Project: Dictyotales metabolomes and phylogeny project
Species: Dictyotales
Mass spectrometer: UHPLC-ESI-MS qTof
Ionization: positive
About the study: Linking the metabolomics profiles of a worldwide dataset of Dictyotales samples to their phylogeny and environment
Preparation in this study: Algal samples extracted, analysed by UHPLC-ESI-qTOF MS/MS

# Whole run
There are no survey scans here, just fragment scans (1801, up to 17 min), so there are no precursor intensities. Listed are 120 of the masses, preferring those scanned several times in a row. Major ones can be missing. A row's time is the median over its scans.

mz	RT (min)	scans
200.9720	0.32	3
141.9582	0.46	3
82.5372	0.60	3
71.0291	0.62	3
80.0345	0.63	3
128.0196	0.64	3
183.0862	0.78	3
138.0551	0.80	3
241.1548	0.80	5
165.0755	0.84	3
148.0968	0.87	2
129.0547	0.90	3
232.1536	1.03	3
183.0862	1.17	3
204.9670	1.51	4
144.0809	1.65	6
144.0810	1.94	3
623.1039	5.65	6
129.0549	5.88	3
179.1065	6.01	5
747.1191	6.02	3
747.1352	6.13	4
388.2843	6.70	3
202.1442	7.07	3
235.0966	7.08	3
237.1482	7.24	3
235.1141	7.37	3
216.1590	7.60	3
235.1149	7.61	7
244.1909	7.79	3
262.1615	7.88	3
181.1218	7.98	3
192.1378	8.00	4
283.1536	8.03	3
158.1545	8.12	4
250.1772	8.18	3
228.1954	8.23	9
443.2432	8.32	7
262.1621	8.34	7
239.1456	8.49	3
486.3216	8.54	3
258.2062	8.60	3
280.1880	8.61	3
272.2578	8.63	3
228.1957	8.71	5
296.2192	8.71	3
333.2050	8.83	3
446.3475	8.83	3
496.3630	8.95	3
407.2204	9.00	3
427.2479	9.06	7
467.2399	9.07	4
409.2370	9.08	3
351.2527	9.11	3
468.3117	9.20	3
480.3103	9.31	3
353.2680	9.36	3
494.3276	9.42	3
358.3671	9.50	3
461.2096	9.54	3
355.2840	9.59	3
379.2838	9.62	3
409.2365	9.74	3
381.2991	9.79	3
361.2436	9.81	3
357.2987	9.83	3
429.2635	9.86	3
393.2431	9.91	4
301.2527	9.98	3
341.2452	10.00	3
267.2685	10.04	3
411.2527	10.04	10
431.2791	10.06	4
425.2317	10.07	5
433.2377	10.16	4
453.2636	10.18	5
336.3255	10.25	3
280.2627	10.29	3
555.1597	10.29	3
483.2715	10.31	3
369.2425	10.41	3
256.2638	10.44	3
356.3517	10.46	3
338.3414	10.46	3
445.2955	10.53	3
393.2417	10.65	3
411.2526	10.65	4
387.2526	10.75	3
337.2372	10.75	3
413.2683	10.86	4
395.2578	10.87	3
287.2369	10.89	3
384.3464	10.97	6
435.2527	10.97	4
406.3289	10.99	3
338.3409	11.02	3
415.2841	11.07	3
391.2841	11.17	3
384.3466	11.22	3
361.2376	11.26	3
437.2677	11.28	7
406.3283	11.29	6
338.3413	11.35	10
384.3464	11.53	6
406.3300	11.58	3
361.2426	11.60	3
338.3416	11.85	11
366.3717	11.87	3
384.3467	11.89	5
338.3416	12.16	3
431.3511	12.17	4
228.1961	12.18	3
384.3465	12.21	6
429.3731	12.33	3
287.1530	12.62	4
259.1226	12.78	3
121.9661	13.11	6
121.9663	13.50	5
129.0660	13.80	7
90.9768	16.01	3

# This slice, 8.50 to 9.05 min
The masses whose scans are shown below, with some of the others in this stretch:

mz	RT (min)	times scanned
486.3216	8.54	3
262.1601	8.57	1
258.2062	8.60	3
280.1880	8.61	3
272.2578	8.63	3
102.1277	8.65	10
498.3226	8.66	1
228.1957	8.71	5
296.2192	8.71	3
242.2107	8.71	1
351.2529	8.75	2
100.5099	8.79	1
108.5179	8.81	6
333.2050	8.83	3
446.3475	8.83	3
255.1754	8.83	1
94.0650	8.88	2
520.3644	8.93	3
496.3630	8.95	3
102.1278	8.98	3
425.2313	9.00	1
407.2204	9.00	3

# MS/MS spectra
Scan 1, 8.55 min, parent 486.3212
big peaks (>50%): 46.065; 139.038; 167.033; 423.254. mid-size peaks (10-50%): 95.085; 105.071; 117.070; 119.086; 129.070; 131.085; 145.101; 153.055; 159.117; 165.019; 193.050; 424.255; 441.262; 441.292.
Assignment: Candidate ion formulas, none certain: C29H44NO5+, score 0.54. If C29H44NO5+: peaks explained: 441.262 C27H37O5+, 423.254 C27H35O4+, 193.050 C10H9O4+, 167.033 C8H7O4+, 165.019 C8H5O4+, 159.117 C12H15+, 153.055 C8H9O3+, 145.101 C11H13+, 139.038 C7H7O3+, 131.085 C10H11+, 129.070 C10H9+, 119.086 C9H11+, 117.070 C9H9+, 105.071 C8H9+, 95.085 C7H11+, 46.065 C2H8N+. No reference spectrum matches.

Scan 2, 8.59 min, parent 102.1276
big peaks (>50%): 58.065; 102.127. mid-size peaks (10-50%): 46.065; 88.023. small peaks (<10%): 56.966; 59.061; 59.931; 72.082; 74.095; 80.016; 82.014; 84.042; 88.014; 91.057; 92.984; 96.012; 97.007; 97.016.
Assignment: C6H16N+; most likely C6H15N as [M+H]+. No structure assigned. Class: Organonitrogen compounds.
Fragment ions:
  102.127 C6H16N+ (precursor)
  72.082 C4H10N+ loss of C2H6
  58.065 C3H8N+ loss of C3H8
  46.065 C2H8N+ loss of C4H8
Structure candidates for C6H15N [M+H]+, most likely first:
  51% Triethylamine, CCN(CC)CC
  49% other

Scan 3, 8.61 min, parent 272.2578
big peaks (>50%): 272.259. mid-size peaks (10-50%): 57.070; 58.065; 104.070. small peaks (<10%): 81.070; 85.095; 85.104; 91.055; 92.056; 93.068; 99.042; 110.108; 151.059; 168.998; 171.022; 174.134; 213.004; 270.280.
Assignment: Ion formula C16H34NO2+; adduct and structure open.
Fragment ions:
  272.259 C16H34NO2+ (precursor)
  104.070 C4H10NO2+
  91.055 C7H7+
  81.070 C6H9+
  58.065 C3H8N+
  57.070 C4H9+
Structure candidates, most likely first:
  25% 2-(Dodecyldimethylammonio)acetate, CCCCCCCCCCCC[N+](C)(C)CC(=O)[O-] as [M+H]+
  6% Dodecyl methacrylate, C=C(C)C(=O)OCCCCCCCCCCCC as [M+NH4]+
  3% dodecyl 4-aminobutanoate, CCCCCCCCCCCCOC(=O)CCCN as [M+H]+
  66% other

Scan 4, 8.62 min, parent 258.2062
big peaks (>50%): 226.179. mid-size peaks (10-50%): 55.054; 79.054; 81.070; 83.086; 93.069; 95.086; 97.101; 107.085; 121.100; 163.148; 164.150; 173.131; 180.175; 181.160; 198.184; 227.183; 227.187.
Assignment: C14H28NO3+; most likely C14H27NO3 as [M+H]+. No structure assigned. Class: Fatty Acyls.
Fragment ions:
  226.179 C13H24NO2+ loss of CH4O
  180.175 C12H22N+ loss of C2H6O3
  163.148 C12H19+
  121.100 C9H13+
  107.085 C8H11+
  97.101 C7H13+
  95.086 C7H11+
  93.069 C7H9+
  83.086 C6H11+
  81.070 C6H9+
  79.054 C6H7+
  55.054 C4H7+
Structure candidates for C14H27NO3 [M+H]+, most likely first:
  9% COC(=O)CCCCCCCCCCCC(N)=O (in silico)
  3% 14-amino-14-oxotetradecanoic acid, NC(=O)CCCCCCCCCCCCC(=O)O (in silico)
  88% other

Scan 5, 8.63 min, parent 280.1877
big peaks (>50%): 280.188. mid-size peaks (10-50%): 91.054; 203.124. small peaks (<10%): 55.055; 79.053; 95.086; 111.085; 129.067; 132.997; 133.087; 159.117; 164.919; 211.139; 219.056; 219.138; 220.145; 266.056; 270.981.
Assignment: Elutes with scan 4, and the two masses fit one molecule, C14H27NO3, as [M+H]+ there and [M+Na]+ here. So this ion is probably C14H27NNaO3+.

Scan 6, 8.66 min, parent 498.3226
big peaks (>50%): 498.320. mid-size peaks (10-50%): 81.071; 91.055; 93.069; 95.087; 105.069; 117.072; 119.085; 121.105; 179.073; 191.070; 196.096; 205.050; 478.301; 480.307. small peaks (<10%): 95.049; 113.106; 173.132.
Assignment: Fragments with one fitting formula: 173.132 C13H17+, 119.085 C9H11+, 113.106 C6H13N2+, 93.069 C7H9+, 91.055 C7H7+. Commonly read as 91.055 (benzyl or tropylium), though other structures fit. No confident formula. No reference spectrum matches.

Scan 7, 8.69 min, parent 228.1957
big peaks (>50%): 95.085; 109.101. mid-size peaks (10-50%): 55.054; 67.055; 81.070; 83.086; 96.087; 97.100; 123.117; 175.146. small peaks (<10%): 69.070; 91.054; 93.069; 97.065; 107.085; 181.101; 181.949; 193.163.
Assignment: Ion formula C13H26NO2+; adduct and structure open.
Fragment ions:
  123.117 C9H15+
  109.101 C8H13+
  107.085 C8H11+
  97.100 C7H13+
  97.065 C6H9O+
  95.085 C7H11+
  93.069 C7H9+
  91.054 C7H7+
  83.086 C6H11+
  81.070 C6H9+
  69.070 C5H9+
  67.055 C5H7+
  55.054 C4H7+

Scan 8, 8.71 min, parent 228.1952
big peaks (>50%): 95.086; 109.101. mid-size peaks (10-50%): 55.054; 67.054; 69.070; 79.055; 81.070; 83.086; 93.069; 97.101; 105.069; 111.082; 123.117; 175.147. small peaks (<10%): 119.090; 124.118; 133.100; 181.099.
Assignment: Ion formula C13H26NO2+; adduct and structure open.
Fragment ions:
  123.117 C9H15+
  109.101 C8H13+
  105.069 C8H9+
  97.101 C7H13+
  95.086 C7H11+
  93.069 C7H9+
  83.086 C6H11+
  81.070 C6H9+
  79.055 C6H7+
  69.070 C5H9+
  67.054 C5H7+
  55.054 C4H7+

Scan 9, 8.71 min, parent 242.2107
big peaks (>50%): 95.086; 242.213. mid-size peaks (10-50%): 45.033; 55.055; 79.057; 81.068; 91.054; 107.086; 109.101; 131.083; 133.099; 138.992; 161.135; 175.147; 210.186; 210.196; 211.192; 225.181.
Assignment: Ion formula C14H28NO2+; adduct and structure open.

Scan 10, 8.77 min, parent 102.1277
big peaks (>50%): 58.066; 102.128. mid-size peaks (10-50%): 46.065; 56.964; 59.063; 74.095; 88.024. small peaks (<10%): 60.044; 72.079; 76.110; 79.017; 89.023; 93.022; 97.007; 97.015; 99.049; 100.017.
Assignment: Tentatively Triethylamine, CCN(CC)CC (C6H15N, [M+H]+). Class: Organonitrogen compounds.
Fragment ions:
  102.128 C6H16N+ (precursor)
  58.066 C3H8N+ loss of C3H8
  46.065 C2H8N+ loss of C4H8
Structure candidates for C6H15N [M+H]+, most likely first:
  65% Triethylamine, CCN(CC)CC
  35% other

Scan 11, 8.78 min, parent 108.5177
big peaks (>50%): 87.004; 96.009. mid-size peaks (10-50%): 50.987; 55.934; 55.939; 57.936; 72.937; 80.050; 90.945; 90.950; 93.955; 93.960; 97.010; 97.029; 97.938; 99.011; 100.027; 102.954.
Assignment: No confident formula. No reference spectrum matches.

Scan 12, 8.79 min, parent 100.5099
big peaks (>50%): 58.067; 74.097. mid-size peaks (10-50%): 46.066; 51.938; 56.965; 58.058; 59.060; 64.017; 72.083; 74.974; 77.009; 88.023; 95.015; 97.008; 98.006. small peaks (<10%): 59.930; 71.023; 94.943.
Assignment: No confident formula. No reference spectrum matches.

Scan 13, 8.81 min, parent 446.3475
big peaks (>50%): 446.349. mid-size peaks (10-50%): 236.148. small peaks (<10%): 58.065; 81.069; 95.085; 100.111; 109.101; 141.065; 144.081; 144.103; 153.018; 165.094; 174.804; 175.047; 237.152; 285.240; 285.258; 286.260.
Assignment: Level 3: LDGTS 14:0 | C24H47NO6 | [M+H]+.
Fragment ions:
  446.349 C24H48NO6+ (precursor)
  285.258 C21H33+
  236.148 C10H22NO5+
  153.018 C7H5O4+
  144.081 C10H10N+
  109.101 C8H13+
  100.111 C6H14N+
  95.085 C7H11+
  81.069 C6H9+
  58.065 C3H8N+

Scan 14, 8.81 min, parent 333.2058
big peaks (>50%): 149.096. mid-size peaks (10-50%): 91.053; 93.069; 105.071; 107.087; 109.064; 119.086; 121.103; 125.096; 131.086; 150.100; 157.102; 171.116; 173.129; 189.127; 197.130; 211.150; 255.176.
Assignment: Ion formula C20H29O4+; adduct and structure open.
Fragment ions:
  189.127 C13H17O+
  171.116 C13H15+
  157.102 C12H13+
  149.096 C10H13O+
  131.086 C10H11+
  125.096 C8H13O+
  119.086 C9H11+
  109.064 C7H9O+
  93.069 C7H9+
  91.053 C7H7+

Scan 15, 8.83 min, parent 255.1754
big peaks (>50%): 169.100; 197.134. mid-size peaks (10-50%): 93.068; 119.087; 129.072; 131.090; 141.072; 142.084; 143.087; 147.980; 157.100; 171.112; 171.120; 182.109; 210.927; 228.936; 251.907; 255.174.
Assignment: Fragments with one fitting formula: 157.100 C12H13+. No confident formula. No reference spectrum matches.

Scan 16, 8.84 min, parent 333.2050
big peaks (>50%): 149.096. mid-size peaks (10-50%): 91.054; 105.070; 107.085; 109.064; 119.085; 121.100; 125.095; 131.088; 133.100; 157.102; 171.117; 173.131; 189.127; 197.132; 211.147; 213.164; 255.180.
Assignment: Ion formula C20H29O4+; adduct and structure open.
Fragment ions:
  213.164 C16H21+
  211.147 C16H19+
  197.132 C15H17+
  189.127 C13H17O+
  171.117 C13H15+
  157.102 C12H13+
  149.096 C10H13O+
  119.085 C9H11+
  109.064 C7H9O+
  107.085 C8H11+
  105.070 C8H9+
  91.054 C7H7+

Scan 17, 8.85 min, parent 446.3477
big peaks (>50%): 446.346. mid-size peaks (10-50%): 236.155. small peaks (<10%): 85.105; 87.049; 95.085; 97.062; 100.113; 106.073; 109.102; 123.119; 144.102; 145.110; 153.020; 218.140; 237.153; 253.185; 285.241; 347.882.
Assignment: Best ion formula, uncertain: C24H48NO6+.

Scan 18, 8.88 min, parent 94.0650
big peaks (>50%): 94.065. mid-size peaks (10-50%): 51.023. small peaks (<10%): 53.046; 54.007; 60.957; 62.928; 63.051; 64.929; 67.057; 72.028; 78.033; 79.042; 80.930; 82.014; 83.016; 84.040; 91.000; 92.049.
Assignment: C6H8N+; most likely C6H7N as [M+H]+. No structure assigned.

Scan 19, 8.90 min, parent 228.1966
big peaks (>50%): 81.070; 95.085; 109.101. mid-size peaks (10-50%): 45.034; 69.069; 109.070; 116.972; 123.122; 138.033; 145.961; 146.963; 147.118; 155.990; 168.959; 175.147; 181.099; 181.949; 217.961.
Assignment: Best ion formula, uncertain: C13H26NO2+. This scan alone may not settle the call. Much of the strong signal is not assigned to this ion.

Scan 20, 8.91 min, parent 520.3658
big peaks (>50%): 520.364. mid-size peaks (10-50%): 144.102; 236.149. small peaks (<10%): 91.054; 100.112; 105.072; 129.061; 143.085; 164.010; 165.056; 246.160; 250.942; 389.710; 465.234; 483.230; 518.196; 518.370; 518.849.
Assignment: Fragments with one fitting formula: 144.102 C7H14NO2+, 143.085 C11H11+, 100.112 C6H14N+, 91.054 C7H7+. Commonly read as 91.054 (benzyl or tropylium), though other structures fit. Candidate ion formulas, none certain: C27H54NO6S+, score 0.46. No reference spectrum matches.

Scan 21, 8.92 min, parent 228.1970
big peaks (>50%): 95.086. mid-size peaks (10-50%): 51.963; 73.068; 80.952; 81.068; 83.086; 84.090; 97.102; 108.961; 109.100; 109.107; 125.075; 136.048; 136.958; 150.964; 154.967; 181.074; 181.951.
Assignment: Fragments with one fitting formula: 97.102 C7H13+, 95.086 C7H11+, 83.086 C6H11+. No confident formula. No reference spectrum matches.

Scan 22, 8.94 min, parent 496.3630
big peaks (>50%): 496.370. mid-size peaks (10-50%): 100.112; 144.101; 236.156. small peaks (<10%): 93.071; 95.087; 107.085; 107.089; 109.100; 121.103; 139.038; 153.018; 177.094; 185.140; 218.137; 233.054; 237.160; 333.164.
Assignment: Fragments with one fitting formula: 109.100 C8H13+, 107.085 C8H11+, 100.112 C6H14N+. No confident formula. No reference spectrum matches.

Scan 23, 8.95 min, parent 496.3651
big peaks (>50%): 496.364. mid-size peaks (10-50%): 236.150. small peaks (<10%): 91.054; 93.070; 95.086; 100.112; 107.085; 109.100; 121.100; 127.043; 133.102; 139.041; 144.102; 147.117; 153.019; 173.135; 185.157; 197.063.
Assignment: Best ion formula, uncertain: C28H50NO6+. This scan alone may not settle the call.
Fragment ions:
  496.364 C28H50NO6+ (precursor)
  236.150 C10H22NO5+
  153.019 C7H5O4+
  147.117 C11H15+
  144.102 C7H14NO2+
  133.102 C10H13+
  109.100 C8H13+
  107.085 C8H11+
  100.112 C6H14N+
  95.086 C7H11+
  93.070 C7H9+
  91.054 C7H7+

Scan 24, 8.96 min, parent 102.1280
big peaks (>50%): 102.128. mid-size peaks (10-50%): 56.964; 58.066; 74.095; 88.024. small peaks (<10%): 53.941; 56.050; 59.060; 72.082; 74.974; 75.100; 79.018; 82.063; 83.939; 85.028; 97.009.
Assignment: Ion formula C6H16N+; adduct and structure open. This scan alone may not settle the call.

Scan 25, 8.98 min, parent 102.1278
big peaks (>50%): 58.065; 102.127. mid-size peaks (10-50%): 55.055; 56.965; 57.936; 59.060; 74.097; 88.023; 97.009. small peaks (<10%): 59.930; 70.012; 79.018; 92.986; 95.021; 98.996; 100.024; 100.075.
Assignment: Tentatively Triethylamine, CCN(CC)CC (C6H15N, [M+H]+).

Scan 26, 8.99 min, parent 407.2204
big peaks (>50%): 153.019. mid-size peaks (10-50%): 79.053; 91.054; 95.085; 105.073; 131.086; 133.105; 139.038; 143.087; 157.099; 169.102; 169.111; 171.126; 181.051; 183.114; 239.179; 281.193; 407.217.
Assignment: Best ion formula, uncertain: C26H31O4+.

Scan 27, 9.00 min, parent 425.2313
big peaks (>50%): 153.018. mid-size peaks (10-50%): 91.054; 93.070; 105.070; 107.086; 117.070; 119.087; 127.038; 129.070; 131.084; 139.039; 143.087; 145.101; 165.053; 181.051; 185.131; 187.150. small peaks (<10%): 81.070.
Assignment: Best ion formula, uncertain: C26H33O5+.
Fragment ions:
  153.018 C7H5O4+
  145.101 C11H13+
  139.039 C7H7O3+
  129.070 C10H9+
  127.038 C6H7O3+
  117.070 C9H9+
  107.086 C8H11+
  105.070 C8H9+
  93.070 C7H9+
  91.054 C7H7+
  81.070 C6H9+

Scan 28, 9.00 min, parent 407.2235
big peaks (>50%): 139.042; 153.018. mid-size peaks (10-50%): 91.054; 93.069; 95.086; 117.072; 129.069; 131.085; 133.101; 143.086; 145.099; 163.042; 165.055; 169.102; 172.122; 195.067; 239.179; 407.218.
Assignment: Fragments with one fitting formula: 169.102 C13H13+, 133.101 C10H13+, 131.085 C10H11+, 129.069 C10H9+, 95.086 C7H11+, 93.069 C7H9+, 91.054 C7H7+. Commonly read as 91.054 (benzyl or tropylium), though other structures fit. No confident formula. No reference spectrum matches.

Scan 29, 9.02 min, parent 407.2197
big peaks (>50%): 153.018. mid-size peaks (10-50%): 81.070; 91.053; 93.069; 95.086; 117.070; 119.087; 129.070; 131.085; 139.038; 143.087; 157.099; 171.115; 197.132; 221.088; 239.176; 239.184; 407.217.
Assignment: Best ion formula, uncertain: C26H31O4+.
Fragment ions:
  407.217 C26H31O4+ (precursor)
  197.132 C15H17+
  153.018 C7H5O4+
  139.038 C7H7O3+
  131.085 C10H11+
  129.070 C10H9+
  117.070 C9H9+
  95.086 C7H11+
  93.069 C7H9+
  81.070 C6H9+

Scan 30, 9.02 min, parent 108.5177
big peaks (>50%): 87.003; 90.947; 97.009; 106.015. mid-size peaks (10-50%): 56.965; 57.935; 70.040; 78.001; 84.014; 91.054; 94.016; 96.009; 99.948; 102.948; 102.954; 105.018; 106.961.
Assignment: No confident formula. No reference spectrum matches.

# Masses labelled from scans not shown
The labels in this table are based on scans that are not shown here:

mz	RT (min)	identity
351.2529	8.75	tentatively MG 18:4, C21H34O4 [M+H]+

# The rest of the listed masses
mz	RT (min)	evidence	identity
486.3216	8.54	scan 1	unknown
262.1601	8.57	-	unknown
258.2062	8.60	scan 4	probably C14H27NO3 [M+H]+
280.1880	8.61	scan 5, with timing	probably [M+Na]+ of the molecule that gives 258.2062 (C14H27NO3)
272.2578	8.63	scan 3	C16H34NO2+
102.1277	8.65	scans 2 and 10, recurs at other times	tentatively Triethylamine, C6H15N [M+H]+, usually a lab contaminant (perhaps background, or a peak's tail)
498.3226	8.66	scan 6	unknown
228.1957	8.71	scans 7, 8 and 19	C13H26NO2+
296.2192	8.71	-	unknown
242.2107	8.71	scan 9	probably C14H28NO2+
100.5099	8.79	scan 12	unknown
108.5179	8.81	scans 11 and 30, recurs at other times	unknown (perhaps background, or a peak's tail)
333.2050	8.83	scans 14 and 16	C20H29O4+
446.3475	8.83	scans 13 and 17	LDGTS 14:0, C24H47NO6 [M+H]+
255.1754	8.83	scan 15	unknown
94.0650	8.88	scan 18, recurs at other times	probably C6H7N [M+H]+ (perhaps background, or a peak's tail)
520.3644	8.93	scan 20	unknown
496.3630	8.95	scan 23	tentatively C28H50NO6+
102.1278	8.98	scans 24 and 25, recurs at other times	tentatively Triethylamine, C6H15N [M+H]+, usually a lab contaminant (perhaps background, or a peak's tail)
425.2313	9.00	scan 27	tentatively C26H33O5+
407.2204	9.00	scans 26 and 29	tentatively C26H31O4+

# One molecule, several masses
- At 8.60 min, 2 masses probably come from one molecule, C14H27NO3: 258.2062 [M+H]+ and 280.1880 [M+Na]+.